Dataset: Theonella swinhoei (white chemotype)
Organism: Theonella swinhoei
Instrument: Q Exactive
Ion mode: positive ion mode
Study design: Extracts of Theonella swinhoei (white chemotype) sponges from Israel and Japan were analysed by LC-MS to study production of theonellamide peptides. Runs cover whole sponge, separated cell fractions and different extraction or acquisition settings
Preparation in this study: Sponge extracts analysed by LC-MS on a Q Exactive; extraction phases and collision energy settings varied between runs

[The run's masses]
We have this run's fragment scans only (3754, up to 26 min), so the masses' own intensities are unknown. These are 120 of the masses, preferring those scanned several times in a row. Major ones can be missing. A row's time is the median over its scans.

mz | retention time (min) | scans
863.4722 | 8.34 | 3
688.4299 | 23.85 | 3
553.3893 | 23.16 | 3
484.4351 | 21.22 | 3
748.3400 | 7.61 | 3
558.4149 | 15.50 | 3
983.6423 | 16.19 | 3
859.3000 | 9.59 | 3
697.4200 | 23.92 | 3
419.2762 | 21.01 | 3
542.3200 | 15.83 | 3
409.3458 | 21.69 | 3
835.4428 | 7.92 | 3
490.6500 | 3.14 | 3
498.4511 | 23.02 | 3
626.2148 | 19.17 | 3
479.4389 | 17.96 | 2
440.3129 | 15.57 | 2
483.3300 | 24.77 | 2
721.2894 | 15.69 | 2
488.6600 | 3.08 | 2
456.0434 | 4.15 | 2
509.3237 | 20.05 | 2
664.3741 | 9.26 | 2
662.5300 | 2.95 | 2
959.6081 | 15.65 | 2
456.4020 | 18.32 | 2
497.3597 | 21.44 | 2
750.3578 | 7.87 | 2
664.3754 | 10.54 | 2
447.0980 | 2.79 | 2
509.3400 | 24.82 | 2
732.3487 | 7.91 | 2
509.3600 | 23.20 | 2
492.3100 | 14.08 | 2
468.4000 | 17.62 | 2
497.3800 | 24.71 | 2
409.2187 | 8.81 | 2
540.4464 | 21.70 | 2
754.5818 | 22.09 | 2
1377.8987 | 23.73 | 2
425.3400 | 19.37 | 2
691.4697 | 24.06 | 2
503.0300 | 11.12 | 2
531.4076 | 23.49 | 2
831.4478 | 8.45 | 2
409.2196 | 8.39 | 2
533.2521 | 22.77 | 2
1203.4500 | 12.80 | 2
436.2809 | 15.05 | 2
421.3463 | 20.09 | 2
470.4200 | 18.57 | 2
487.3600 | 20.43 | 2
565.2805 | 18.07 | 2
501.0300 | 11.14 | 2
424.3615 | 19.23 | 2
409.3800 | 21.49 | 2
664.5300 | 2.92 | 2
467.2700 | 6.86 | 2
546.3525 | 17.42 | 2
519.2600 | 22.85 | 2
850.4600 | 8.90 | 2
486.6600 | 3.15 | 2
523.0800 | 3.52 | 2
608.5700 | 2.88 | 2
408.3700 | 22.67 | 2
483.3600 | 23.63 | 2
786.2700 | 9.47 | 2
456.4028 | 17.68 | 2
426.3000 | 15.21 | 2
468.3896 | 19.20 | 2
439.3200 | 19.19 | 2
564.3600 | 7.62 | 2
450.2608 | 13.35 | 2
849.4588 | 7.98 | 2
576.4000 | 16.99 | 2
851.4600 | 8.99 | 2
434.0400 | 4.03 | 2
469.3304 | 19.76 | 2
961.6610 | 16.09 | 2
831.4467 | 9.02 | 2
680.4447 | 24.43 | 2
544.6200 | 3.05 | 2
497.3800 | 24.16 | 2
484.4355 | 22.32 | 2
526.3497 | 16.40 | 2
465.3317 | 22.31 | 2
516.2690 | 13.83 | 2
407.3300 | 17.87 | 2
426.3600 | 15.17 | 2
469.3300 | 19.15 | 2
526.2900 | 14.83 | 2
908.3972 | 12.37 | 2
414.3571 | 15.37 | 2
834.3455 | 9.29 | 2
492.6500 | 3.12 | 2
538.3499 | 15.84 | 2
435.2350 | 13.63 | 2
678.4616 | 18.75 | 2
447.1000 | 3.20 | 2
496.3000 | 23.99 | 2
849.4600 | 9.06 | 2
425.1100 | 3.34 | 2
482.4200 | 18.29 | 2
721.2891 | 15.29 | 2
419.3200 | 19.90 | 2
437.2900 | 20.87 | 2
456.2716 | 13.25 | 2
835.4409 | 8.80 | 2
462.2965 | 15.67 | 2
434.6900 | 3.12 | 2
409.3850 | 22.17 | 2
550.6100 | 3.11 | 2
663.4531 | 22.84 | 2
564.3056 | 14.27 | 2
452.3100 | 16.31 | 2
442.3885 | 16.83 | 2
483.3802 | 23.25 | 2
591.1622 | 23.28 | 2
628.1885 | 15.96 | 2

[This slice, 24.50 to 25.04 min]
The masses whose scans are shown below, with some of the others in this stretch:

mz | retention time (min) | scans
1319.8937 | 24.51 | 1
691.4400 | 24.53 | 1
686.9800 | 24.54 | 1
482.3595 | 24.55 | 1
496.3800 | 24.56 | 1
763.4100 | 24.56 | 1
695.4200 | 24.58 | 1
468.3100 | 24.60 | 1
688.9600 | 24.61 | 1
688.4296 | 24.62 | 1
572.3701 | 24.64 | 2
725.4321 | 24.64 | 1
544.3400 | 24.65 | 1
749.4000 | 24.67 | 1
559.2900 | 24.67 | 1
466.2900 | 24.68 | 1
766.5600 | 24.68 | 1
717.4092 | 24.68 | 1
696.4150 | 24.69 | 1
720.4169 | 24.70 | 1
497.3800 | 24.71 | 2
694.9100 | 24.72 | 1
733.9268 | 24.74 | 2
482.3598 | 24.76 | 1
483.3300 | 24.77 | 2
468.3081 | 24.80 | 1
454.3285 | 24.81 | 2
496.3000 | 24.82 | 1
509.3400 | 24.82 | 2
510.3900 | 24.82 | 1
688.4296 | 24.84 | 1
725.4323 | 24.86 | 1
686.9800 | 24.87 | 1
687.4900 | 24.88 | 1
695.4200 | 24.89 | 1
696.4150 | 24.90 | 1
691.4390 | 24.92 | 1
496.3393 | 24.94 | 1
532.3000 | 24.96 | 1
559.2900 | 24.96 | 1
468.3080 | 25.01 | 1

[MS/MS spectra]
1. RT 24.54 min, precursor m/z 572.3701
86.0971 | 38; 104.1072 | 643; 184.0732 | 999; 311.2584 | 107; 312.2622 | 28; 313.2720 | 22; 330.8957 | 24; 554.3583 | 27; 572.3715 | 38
Lipid: LPC 22:4 (C30H54NO7P, [M+H]+).

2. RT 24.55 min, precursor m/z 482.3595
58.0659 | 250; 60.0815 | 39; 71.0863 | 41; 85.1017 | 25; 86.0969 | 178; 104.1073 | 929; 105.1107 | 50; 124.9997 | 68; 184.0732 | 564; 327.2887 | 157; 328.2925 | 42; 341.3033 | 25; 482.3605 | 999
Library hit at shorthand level: LPC O-16:0 | C24H52NO6P | [M+H]+. (ether lysophosphatidylcholine)

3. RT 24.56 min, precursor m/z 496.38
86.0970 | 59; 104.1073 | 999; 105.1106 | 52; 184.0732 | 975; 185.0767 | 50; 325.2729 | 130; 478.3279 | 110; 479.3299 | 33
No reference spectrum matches. Formula: undetermined. By mass alone: 104.1073 C5H14NO+, 86.0970 C5H12N+. Possible markers: 104.1073 (choline).

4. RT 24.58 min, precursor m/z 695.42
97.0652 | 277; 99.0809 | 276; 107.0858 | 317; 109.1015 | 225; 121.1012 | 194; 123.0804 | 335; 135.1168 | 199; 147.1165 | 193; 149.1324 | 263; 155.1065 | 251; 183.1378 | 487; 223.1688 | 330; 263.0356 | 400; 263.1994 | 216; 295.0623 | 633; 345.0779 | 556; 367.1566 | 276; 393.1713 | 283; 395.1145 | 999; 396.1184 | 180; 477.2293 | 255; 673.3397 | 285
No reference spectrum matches. Formula: undetermined. By mass alone: 149.1324 C11H17+, 109.1015 C8H13+, 107.0858 C8H11+, 99.0809 C6H11O+, 97.0652 C6H9O+.

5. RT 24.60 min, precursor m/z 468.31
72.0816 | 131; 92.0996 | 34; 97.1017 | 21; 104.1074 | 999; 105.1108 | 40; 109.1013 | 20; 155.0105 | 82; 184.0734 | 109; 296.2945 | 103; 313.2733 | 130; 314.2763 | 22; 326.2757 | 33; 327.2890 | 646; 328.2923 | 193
Formula only (level 4): ion C22H47NO7P+; adduct uncertain.

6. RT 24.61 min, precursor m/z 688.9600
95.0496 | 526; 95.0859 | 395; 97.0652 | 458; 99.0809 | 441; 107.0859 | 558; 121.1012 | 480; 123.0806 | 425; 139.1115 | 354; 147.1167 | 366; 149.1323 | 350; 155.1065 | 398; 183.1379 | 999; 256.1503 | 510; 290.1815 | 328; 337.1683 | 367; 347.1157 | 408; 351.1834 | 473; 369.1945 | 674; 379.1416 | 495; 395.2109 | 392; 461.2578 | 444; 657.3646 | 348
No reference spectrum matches. Formula: undetermined. By mass alone: 121.1012 C9H13+, 107.0859 C8H11+, 99.0809 C6H11O+, 97.0652 C6H9O+, 95.0496 C6H7O+.

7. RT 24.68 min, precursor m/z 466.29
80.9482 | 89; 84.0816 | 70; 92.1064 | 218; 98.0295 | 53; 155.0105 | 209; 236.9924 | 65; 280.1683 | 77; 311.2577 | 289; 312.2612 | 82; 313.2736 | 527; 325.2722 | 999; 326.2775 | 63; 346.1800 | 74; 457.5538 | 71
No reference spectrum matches. Formula: undetermined. By mass alone: 84.0816 C5H10N+.

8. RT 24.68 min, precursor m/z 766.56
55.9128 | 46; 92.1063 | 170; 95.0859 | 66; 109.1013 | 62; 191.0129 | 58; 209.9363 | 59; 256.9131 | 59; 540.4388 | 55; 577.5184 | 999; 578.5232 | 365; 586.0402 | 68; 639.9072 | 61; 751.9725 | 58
Fragments: 540.4388 C28H63NO6P+, 109.1013 C8H13+, 95.0859 C7H11+. Fragments are those of a phosphatidylglycerol (or its isomer BMP). Mass fits PG 34:1, C40H77O10P, as [M+NH4]+.

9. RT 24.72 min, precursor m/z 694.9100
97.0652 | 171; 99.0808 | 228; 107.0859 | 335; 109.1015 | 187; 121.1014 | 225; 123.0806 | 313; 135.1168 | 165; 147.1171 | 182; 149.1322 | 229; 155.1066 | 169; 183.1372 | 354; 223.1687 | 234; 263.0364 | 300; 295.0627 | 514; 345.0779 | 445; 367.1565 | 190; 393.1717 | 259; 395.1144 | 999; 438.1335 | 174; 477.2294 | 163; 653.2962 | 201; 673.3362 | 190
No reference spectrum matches. Formula: undetermined. By mass alone: 123.0806 C8H11O+, 121.1014 C9H13+, 109.1015 C8H13+, 107.0859 C8H11+, 99.0808 C6H11O+.

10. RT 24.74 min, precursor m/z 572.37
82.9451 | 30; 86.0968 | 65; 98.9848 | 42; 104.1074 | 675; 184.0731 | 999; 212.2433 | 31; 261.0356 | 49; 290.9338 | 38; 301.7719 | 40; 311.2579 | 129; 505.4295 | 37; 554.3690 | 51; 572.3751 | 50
Fragment formulas: 311.2579 C19H35O3+, 184.0731 C5H15NO4P+, 104.1074 C5H14NO+. LPC 22:4, C30H54NO7P, [M+H]+; lysophosphatidylcholine by its class-specific fragments.

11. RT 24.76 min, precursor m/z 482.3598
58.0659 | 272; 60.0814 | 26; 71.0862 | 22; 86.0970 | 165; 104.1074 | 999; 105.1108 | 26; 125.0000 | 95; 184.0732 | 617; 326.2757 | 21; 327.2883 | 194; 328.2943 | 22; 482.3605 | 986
LPC O-16:0, C24H52NO6P, [M+H]+ (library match). Belongs to ether lysophosphatidylcholine.

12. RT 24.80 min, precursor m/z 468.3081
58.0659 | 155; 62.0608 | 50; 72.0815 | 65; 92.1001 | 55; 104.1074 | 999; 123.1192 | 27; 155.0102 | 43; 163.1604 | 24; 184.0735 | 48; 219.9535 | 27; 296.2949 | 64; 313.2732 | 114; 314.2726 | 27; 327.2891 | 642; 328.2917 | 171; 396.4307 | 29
LPE 17:0, C22H46NO7P, [M+H]+; lysophosphatidylethanolamine by its class-specific fragments.

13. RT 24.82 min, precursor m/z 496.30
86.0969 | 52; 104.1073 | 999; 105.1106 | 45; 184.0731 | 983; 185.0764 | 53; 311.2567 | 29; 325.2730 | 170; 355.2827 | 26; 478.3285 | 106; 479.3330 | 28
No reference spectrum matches. Formula: undetermined. By mass alone: 104.1073 C5H14NO+, 86.0969 C5H12N+. Possible markers: 104.1073 (choline).

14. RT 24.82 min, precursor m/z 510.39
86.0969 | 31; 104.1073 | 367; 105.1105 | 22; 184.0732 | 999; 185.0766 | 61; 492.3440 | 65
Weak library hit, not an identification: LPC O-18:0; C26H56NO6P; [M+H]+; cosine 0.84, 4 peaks. Formula: undetermined. By mass alone: 104.1073 C5H14NO+. Possible markers: 104.1073 (choline).

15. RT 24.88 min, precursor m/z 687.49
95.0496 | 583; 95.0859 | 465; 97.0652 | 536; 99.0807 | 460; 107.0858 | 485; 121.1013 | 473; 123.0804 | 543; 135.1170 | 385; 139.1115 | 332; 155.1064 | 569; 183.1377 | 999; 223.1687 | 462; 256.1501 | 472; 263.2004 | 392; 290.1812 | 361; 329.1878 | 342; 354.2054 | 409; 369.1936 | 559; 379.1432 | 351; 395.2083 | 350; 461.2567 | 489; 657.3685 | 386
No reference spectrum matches. Formula: undetermined. By mass alone: 121.1013 C9H13+, 107.0858 C8H11+, 97.0652 C6H9O+, 95.0859 C7H11+, 95.0496 C6H7O+.

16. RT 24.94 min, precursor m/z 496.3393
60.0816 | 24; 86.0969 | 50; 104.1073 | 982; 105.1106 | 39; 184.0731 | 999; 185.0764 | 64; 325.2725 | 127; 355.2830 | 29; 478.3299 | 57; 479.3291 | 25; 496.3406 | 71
[M+H]+ of LPC 16:0, C24H50NO7P (rule-based lipid annotation).

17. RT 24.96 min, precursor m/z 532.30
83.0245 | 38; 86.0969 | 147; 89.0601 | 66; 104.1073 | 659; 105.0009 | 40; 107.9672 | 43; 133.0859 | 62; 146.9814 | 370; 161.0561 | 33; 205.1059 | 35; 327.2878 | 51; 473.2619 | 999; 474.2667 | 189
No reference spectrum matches. Formula: undetermined. By mass alone: 104.1073 C5H14NO+, 89.0601 C4H9O2+, 86.0969 C5H12N+. Possible markers: 104.1073 (choline).

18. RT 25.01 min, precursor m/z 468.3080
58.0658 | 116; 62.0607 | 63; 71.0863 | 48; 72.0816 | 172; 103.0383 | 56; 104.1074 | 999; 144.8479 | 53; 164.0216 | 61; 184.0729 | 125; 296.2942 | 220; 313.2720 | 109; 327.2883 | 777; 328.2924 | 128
Formula only (level 4): ion C22H47NO7P+; adduct uncertain.

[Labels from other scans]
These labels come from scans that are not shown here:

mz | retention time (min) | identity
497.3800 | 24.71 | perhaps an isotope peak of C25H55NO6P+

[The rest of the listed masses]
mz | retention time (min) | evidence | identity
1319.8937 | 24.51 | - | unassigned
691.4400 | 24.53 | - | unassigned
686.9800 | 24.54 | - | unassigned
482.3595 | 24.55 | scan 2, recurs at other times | putatively LPC O-16:0, C24H52NO6P [M+H]+ (perhaps background, or a peak's tail)
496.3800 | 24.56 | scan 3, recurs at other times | unassigned (perhaps background, or a peak's tail)
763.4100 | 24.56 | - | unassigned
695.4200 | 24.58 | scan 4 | unassigned
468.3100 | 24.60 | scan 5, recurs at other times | C22H47NO7P+ (perhaps background, or a peak's tail)
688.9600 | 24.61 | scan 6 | unassigned
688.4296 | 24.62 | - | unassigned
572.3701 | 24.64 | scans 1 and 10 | LPC 22:4, C30H54NO7P [M+H]+
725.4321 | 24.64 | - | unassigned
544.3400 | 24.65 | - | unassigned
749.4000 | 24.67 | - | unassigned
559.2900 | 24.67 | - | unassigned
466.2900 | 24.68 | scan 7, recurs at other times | unassigned (perhaps background, or a peak's tail)
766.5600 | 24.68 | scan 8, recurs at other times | PG 34:1 or its isomer BMP, C40H77O10P [M+NH4]+ (perhaps background, or a peak's tail)
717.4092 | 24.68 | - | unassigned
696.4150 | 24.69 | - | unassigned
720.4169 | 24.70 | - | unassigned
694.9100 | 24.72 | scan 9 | unassigned
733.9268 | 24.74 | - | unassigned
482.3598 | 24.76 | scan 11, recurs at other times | putatively LPC O-16:0, C24H52NO6P [M+H]+ (perhaps background, or a peak's tail)
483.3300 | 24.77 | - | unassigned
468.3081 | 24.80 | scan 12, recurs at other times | LPE 17:0, C22H46NO7P [M+H]+ (perhaps background, or a peak's tail)
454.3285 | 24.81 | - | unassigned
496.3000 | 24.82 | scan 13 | unassigned
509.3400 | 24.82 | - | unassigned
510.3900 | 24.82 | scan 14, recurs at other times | unassigned (perhaps background, or a peak's tail)
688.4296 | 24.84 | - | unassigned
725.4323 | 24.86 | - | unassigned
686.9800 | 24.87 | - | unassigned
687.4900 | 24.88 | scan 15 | unassigned
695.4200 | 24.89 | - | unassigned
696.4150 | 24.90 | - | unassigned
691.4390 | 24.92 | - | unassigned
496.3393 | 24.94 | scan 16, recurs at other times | LPC 16:0, C24H50NO7P [M+H]+ (perhaps background, or a peak's tail)
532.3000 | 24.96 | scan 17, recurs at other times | unassigned (perhaps background, or a peak's tail)
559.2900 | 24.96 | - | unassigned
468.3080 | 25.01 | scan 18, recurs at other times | C22H47NO7P+ (perhaps background, or a peak's tail)